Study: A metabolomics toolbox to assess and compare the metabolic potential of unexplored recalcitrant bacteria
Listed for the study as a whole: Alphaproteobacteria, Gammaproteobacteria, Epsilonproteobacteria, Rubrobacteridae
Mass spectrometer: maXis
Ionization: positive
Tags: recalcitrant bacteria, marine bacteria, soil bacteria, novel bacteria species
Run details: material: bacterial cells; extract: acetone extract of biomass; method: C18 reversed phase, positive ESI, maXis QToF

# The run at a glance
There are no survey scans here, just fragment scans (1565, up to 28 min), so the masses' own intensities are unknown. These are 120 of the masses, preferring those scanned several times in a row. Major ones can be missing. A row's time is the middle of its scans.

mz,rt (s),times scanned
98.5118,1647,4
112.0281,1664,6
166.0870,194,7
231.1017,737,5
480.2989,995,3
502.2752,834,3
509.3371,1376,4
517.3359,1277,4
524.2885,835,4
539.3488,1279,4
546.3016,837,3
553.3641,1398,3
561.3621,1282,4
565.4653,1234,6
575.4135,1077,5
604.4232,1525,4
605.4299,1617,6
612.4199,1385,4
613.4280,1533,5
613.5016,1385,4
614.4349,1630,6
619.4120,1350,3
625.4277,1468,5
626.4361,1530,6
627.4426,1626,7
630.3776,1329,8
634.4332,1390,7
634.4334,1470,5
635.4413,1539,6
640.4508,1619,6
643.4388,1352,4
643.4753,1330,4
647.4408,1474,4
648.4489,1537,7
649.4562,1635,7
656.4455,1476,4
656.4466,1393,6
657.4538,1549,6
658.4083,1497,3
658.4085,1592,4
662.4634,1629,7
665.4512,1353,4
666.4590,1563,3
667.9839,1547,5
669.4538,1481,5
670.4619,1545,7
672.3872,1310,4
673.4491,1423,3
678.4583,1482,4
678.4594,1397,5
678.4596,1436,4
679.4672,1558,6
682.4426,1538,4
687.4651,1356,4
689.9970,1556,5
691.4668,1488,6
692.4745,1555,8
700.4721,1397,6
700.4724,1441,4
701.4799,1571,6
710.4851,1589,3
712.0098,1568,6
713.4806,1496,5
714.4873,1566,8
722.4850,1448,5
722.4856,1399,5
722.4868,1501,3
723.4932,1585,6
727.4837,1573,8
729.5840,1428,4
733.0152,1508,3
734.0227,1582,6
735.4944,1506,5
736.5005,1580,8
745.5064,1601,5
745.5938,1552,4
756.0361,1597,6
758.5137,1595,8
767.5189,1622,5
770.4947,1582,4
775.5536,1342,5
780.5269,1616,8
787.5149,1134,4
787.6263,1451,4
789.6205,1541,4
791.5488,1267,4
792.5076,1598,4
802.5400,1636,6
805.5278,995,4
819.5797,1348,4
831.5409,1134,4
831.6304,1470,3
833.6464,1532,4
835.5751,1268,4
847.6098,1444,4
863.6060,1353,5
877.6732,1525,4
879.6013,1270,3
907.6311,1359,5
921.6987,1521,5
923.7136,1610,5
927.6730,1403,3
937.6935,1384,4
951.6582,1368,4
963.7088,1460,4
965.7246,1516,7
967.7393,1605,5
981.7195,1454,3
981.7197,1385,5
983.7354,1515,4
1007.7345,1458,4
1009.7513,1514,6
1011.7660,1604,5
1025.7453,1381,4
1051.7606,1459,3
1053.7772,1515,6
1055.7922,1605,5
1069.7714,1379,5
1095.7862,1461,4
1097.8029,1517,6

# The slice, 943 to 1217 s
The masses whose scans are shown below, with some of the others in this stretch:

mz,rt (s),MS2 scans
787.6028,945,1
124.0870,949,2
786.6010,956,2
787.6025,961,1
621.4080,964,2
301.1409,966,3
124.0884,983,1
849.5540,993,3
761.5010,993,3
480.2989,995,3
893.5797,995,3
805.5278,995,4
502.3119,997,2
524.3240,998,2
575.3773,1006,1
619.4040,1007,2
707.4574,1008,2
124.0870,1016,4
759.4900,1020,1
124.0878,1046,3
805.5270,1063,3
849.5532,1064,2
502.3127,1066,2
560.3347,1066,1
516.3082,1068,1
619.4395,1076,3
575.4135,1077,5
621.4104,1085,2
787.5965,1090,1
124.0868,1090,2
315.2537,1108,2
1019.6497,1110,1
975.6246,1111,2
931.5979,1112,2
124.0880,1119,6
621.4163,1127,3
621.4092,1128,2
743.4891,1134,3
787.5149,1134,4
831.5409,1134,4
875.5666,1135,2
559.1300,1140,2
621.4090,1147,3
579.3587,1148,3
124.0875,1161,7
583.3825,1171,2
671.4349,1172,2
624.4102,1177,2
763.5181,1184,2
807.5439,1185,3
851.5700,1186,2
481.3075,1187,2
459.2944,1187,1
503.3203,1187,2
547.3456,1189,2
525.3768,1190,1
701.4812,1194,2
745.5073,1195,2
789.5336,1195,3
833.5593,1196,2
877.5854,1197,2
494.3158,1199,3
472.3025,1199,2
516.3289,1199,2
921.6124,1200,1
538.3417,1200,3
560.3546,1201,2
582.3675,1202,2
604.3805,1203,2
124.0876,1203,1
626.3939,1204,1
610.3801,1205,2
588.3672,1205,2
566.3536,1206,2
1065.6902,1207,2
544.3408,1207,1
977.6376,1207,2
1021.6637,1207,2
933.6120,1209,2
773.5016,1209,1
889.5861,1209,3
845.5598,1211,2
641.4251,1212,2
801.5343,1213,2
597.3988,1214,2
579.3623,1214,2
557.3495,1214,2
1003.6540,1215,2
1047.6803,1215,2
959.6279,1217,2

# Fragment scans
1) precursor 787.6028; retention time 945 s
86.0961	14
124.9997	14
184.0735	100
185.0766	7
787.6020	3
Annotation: Best ion formula, uncertain: C44H85NO8P+. The selected precursor is its M+1 isotope peak. (p = 0.64)

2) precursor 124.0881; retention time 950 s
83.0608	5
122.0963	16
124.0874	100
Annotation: Best ion formula, uncertain: C6H10N3+.

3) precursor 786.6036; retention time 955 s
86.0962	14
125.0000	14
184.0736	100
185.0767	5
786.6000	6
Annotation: Lipid: PC 36:2 (C44H84NO8P, [M+H]+).
Peak assignments:
- m/z 86.0962 C5H12N+
- m/z 125.0000 C2H6O4P+
- m/z 184.0736 C5H15NO4P+
- m/z 786.6000 C44H85NO8P+ (precursor)

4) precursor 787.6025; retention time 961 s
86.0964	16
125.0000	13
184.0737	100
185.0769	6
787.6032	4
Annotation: Best ion formula, uncertain: C44H85NO8P+. The selected precursor is its M+1 isotope peak. (p = 0.59)

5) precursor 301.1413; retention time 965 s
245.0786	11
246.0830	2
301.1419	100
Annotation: Ion C16H22NaO4+, likely [M+Na]+ of C16H22O4; structure open. This scan alone may not settle the call. (p = 0.82).
Peak assignments:
- m/z 245.0786 C12H14NaO4+ loss of C4H8
- m/z 301.1419 C16H22NaO4+ (precursor)

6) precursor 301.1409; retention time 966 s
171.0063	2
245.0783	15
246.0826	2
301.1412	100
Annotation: [M+Na]+ of C16H22O4; probably Dibutyl phthalate, CCCCOC(=O)c1ccccc1C(=O)OCCCC or a near isomer. (p = 0.74). Likely class: Benzene and substituted derivatives.
Peak assignments:
- m/z 245.0783 C12H14NaO4+ loss of C4H8
- m/z 301.1412 C16H22NaO4+ (precursor)

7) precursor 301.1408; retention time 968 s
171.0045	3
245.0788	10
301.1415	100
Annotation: Ion C16H22NaO4+, likely [M+Na]+ of C16H22O4; structure open. (p = 0.76).
Peak assignments:
- m/z 245.0788 C12H14NaO4+ loss of C4H8
- m/z 301.1415 C16H22NaO4+ (precursor)
Ranked candidates for C16H22O4 [M+Na]+:
- 0.29 Dibutyl phthalate, CCCCOC(=O)c1ccccc1C(=O)OCCCC
- 0.05 Diisobutyl phthalate, CC(C)COC(=O)c1ccccc1C(=O)OCC(C)C
- 0.66 none of these

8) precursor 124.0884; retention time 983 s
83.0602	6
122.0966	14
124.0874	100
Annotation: Best ion formula, uncertain: C6H10N3+.

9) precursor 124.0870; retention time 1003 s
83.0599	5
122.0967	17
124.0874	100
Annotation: Best ion formula, uncertain: C6H10N3+. This scan alone may not settle the call.

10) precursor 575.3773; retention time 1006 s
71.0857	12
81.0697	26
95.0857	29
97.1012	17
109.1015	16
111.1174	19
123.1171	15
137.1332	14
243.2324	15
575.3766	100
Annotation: Small ions: 137.1332 C10H17+, 123.1171 C9H15+, 111.1174 C8H15+, 109.1015 C8H13+, 97.1012 C7H13+, 95.0857 C7H11+, 81.0697 C6H9+, 71.0857 C5H11+. Candidate ion formulas, none certain: C30H55O10+ 0.26.

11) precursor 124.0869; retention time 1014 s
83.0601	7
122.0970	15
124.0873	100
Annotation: Best ion formula, uncertain: C6H10N3+. This scan alone may not settle the call.

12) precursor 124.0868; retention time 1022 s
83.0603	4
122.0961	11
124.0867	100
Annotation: Best ion formula, uncertain: C6H10N3+. This scan alone may not settle the call.

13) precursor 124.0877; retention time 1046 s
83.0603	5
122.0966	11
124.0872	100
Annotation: Best ion formula, uncertain: C6H10N3+.

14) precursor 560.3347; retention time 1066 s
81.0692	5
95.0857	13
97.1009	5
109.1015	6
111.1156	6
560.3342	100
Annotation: Best ion formula, uncertain: C28H51NO8P+. (p = 0.55).
Peak assignments:
- m/z 81.0692 C6H9+
- m/z 95.0857 C7H11+
- m/z 97.1009 C7H13+
- m/z 109.1015 C8H13+
- m/z 560.3342 C28H51NO8P+ (precursor)

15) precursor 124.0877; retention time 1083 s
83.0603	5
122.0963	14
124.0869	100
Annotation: Best ion formula, uncertain: C6H10N3+.

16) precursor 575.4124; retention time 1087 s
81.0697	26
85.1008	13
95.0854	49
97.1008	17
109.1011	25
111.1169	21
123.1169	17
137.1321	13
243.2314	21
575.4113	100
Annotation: Small ions: 137.1321 C10H17+, 123.1169 C9H15+, 111.1169 C8H15+, 109.1011 C8H13+, 97.1008 C7H13+, 95.0854 C7H11+, 85.1008 C6H13+, 81.0697 C6H9+. Candidate ion formulas, none certain: C38H55O4+ 0.22; C31H59O9+ 0.13; C35H59O4S+ 0.12.

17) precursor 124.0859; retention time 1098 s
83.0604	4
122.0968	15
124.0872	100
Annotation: Best ion formula, uncertain: C6H10N3+.

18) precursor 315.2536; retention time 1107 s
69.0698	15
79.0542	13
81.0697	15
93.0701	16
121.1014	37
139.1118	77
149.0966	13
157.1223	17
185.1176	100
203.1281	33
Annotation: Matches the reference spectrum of Dibutyl sebacate. Formula C18H34O4, ion [M+H]+, structure CCCCOC(=O)CCCCCCCCC(=O)OCCCC.
Peak assignments:
- m/z 69.0698 C5H9+
- m/z 79.0542 C6H7+
- m/z 81.0697 C6H9+
- m/z 93.0701 C7H9+
- m/z 121.1014 C9H13+
- m/z 139.1118 C9H15O+
- m/z 149.0966 C10H13O+
- m/z 157.1223 C9H17O2+
- m/z 185.1176 C10H17O3+
- m/z 203.1281 C10H19O4+

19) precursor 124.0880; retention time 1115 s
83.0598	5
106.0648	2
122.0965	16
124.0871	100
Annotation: Best ion formula, uncertain: C6H10N3+.

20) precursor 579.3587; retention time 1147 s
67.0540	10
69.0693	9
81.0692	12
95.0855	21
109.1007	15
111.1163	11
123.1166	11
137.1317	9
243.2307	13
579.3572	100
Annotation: Small ions: 123.1166 C9H15+, 111.1163 C8H15+, 109.1007 C8H13+, 95.0855 C7H11+, 81.0692 C6H9+, 69.0693 C5H9+, 67.0540 C5H7+.

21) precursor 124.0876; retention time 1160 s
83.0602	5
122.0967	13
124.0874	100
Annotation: Best ion formula, uncertain: C6H10N3+.

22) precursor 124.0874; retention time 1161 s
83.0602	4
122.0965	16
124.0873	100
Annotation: Best ion formula, uncertain: C6H10N3+.

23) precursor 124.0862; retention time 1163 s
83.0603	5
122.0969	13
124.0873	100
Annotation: Best ion formula, uncertain: C6H10N3+. This scan alone may not settle the call.

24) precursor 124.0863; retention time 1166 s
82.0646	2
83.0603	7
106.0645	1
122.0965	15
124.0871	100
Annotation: Best ion formula, uncertain: C6H10N3+.

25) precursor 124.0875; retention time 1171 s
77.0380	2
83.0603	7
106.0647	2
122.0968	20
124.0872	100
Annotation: Best ion formula, uncertain: C6H10N3+.

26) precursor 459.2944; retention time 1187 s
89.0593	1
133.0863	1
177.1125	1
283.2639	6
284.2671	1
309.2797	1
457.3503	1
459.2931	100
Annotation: Mass differences fit C6H8O6 to 283.2639. Small ions: 89.0593 C4H9O2+. Candidate ion formulas, none certain: C24H43O8+ 0.35.

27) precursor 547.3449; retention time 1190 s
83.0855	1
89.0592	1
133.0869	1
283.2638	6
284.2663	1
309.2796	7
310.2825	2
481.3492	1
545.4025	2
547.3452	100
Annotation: Small ions: 133.0869 C6H13O3+, 89.0592 C4H9O2+, 83.0855 C6H11+.

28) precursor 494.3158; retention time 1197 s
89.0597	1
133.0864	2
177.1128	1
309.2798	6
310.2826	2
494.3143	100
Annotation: Small ions: 133.0864 C6H13O3+, 89.0597 C4H9O2+.

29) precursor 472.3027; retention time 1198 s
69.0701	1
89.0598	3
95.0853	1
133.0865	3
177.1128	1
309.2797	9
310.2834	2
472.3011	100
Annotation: Small ions: 133.0865 C6H13O3+, 95.0853 C7H11+, 89.0598 C4H9O2+, 69.0701 C5H9+.

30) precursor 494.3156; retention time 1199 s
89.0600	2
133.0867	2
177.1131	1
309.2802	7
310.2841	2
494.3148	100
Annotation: Small ions: 133.0867 C6H13O3+, 89.0600 C4H9O2+.

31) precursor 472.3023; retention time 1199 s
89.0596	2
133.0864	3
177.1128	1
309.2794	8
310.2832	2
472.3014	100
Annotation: Small ions: 133.0864 C6H13O3+, 89.0596 C4H9O2+.

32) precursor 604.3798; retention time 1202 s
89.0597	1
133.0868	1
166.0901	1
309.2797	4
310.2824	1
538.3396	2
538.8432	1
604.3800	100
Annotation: Small ions: 133.0868 C6H13O3+, 89.0597 C4H9O2+.

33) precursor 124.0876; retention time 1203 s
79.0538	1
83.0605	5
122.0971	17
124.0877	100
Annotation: Ion C6H10N3+, likely [M+H]+ of C6H9N3; structure open.

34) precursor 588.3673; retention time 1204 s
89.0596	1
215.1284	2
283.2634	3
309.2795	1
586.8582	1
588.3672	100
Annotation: Small ions: 89.0596 C4H9O2+. Candidate ion formulas, none certain: C30H55NO8P+ 0.20.

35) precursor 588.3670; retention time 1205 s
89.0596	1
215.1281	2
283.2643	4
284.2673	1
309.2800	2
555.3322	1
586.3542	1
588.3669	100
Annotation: Small ions: 89.0596 C4H9O2+. Candidate ion formulas, none certain: C37H50NO5+ 0.14.

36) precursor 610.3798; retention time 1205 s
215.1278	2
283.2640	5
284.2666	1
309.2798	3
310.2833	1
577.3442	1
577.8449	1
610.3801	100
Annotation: Candidate ion formulas, none certain: C29H56NO12+ 0.28.

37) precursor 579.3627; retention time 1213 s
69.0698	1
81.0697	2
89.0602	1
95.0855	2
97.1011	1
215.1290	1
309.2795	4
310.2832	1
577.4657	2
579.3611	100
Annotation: Small ions: 97.1011 C7H13+, 95.0855 C7H11+, 89.0602 C4H9O2+, 81.0697 C6H9+, 69.0698 C5H9+.

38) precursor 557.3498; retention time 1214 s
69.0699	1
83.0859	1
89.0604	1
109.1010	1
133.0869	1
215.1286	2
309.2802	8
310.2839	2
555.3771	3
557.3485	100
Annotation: Small ions: 133.0869 C6H13O3+, 109.1010 C8H13+, 89.0604 C4H9O2+, 83.0859 C6H11+, 69.0699 C5H9+.

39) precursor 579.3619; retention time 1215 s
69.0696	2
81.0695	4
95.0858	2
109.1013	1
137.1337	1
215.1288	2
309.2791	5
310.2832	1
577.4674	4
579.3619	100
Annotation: Small ions: 137.1337 C10H17+, 109.1013 C8H13+, 95.0858 C7H11+, 81.0695 C6H9+, 69.0696 C5H9+.

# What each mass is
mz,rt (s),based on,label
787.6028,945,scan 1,perhaps an isotope peak of C44H85NO8P+
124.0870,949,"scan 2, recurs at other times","tentatively C6H10N3+ (perhaps background, or a peak's tail)"
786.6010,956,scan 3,"PC 36:2, C44H84NO8P [M+H]+"
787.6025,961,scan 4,perhaps an isotope peak of C44H85NO8P+
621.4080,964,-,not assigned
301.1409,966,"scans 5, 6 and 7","likely Dibutyl phthalate or an isomer, C16H22O4 [M+Na]+, usually a lab contaminant"
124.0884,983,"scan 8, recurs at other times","tentatively C6H10N3+ (perhaps background, or a peak's tail)"
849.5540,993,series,"probably an ethoxylated polymer, one of a series 44.026 Da apart in neutral mass"
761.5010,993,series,"probably an ethoxylated polymer, one of a series 44.026 Da apart in neutral mass"
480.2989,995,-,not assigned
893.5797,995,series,"probably an ethoxylated polymer, one of a series 44.026 Da apart in neutral mass"
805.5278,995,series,"probably an ethoxylated polymer, one of a series 44.026 Da apart in neutral mass"
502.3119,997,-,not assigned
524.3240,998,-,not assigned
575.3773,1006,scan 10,not assigned
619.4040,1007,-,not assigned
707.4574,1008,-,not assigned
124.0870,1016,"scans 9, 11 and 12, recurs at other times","tentatively C6H10N3+ (perhaps background, or a peak's tail)"
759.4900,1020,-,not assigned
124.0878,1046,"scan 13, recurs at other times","tentatively C6H10N3+ (perhaps background, or a peak's tail)"
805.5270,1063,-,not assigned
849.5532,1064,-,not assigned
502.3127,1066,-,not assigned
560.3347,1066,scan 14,tentatively C28H51NO8P+
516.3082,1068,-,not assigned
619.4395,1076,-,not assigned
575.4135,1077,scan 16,not assigned
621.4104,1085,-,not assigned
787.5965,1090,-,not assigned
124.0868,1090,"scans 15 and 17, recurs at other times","tentatively C6H10N3+ (perhaps background, or a peak's tail)"
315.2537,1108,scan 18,"putatively Dibutyl sebacate, C18H34O4 [M+H]+, usually a lab contaminant"
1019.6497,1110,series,"probably an ethoxylated polymer, one of a series 44.026 Da apart in neutral mass"
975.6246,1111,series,"probably an ethoxylated polymer, one of a series 44.026 Da apart in neutral mass"
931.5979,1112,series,"probably an ethoxylated polymer, one of a series 44.026 Da apart in neutral mass"
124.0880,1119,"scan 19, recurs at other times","tentatively C6H10N3+ (perhaps background, or a peak's tail)"
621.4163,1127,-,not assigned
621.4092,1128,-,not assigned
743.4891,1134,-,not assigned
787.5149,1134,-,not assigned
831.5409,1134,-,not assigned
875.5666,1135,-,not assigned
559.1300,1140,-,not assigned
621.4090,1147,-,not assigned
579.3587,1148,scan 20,not assigned
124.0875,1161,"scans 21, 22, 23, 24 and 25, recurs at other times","tentatively C6H10N3+ (perhaps background, or a peak's tail)"
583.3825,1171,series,"probably an ethoxylated polymer, one of a series 44.026 Da apart in neutral mass"
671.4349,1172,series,"probably an ethoxylated polymer, one of a series 44.026 Da apart in neutral mass"
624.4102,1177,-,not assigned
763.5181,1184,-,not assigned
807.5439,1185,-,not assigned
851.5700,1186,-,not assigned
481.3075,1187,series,"probably an ethoxylated polymer, one of a series 44.026 Da apart in neutral mass"
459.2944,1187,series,"probably an ethoxylated polymer, one of a series 44.026 Da apart in neutral mass"
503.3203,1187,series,"probably an ethoxylated polymer, one of a series 44.026 Da apart in neutral mass"
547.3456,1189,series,"probably an ethoxylated polymer, one of a series 44.026 Da apart in neutral mass"
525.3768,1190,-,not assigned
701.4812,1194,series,"probably an ethoxylated polymer, one of a series 44.026 Da apart in neutral mass"
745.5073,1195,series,"probably an ethoxylated polymer, one of a series 44.026 Da apart in neutral mass"
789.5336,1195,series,"probably an ethoxylated polymer, one of a series 44.026 Da apart in neutral mass"
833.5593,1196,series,"probably an ethoxylated polymer, one of a series 44.026 Da apart in neutral mass"
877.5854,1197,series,"probably an ethoxylated polymer, one of a series 44.026 Da apart in neutral mass"
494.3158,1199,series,"probably an ethoxylated polymer, one of a series 44.026 Da apart in neutral mass"
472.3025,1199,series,"probably an ethoxylated polymer, one of a series 44.026 Da apart in neutral mass"
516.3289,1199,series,"probably an ethoxylated polymer, one of a series 44.026 Da apart in neutral mass"
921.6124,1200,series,"probably an ethoxylated polymer, one of a series 44.026 Da apart in neutral mass"
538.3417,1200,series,"probably an ethoxylated polymer, one of a series 44.026 Da apart in neutral mass"
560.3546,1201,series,"probably an ethoxylated polymer, one of a series 44.026 Da apart in neutral mass"
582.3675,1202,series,"probably an ethoxylated polymer, one of a series 44.026 Da apart in neutral mass"
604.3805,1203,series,"probably an ethoxylated polymer, one of a series 44.026 Da apart in neutral mass"
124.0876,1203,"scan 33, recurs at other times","probably C6H9N3 [M+H]+ (perhaps background, or a peak's tail)"
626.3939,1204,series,"probably an ethoxylated polymer, one of a series 44.026 Da apart in neutral mass"
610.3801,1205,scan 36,not assigned
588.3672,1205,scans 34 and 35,not assigned
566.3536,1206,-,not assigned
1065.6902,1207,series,"probably an ethoxylated polymer, one of a series 44.026 Da apart in neutral mass"
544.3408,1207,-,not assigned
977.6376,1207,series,"probably an ethoxylated polymer, one of a series 44.026 Da apart in neutral mass"
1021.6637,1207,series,"probably an ethoxylated polymer, one of a series 44.026 Da apart in neutral mass"
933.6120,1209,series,"probably an ethoxylated polymer, one of a series 44.026 Da apart in neutral mass"
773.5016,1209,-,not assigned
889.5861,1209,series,"probably an ethoxylated polymer, one of a series 44.026 Da apart in neutral mass"
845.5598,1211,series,"probably an ethoxylated polymer, one of a series 44.026 Da apart in neutral mass"
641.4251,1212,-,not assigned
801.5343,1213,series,"probably an ethoxylated polymer, one of a series 44.026 Da apart in neutral mass"
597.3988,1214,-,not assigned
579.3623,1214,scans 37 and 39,not assigned
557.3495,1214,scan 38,not assigned
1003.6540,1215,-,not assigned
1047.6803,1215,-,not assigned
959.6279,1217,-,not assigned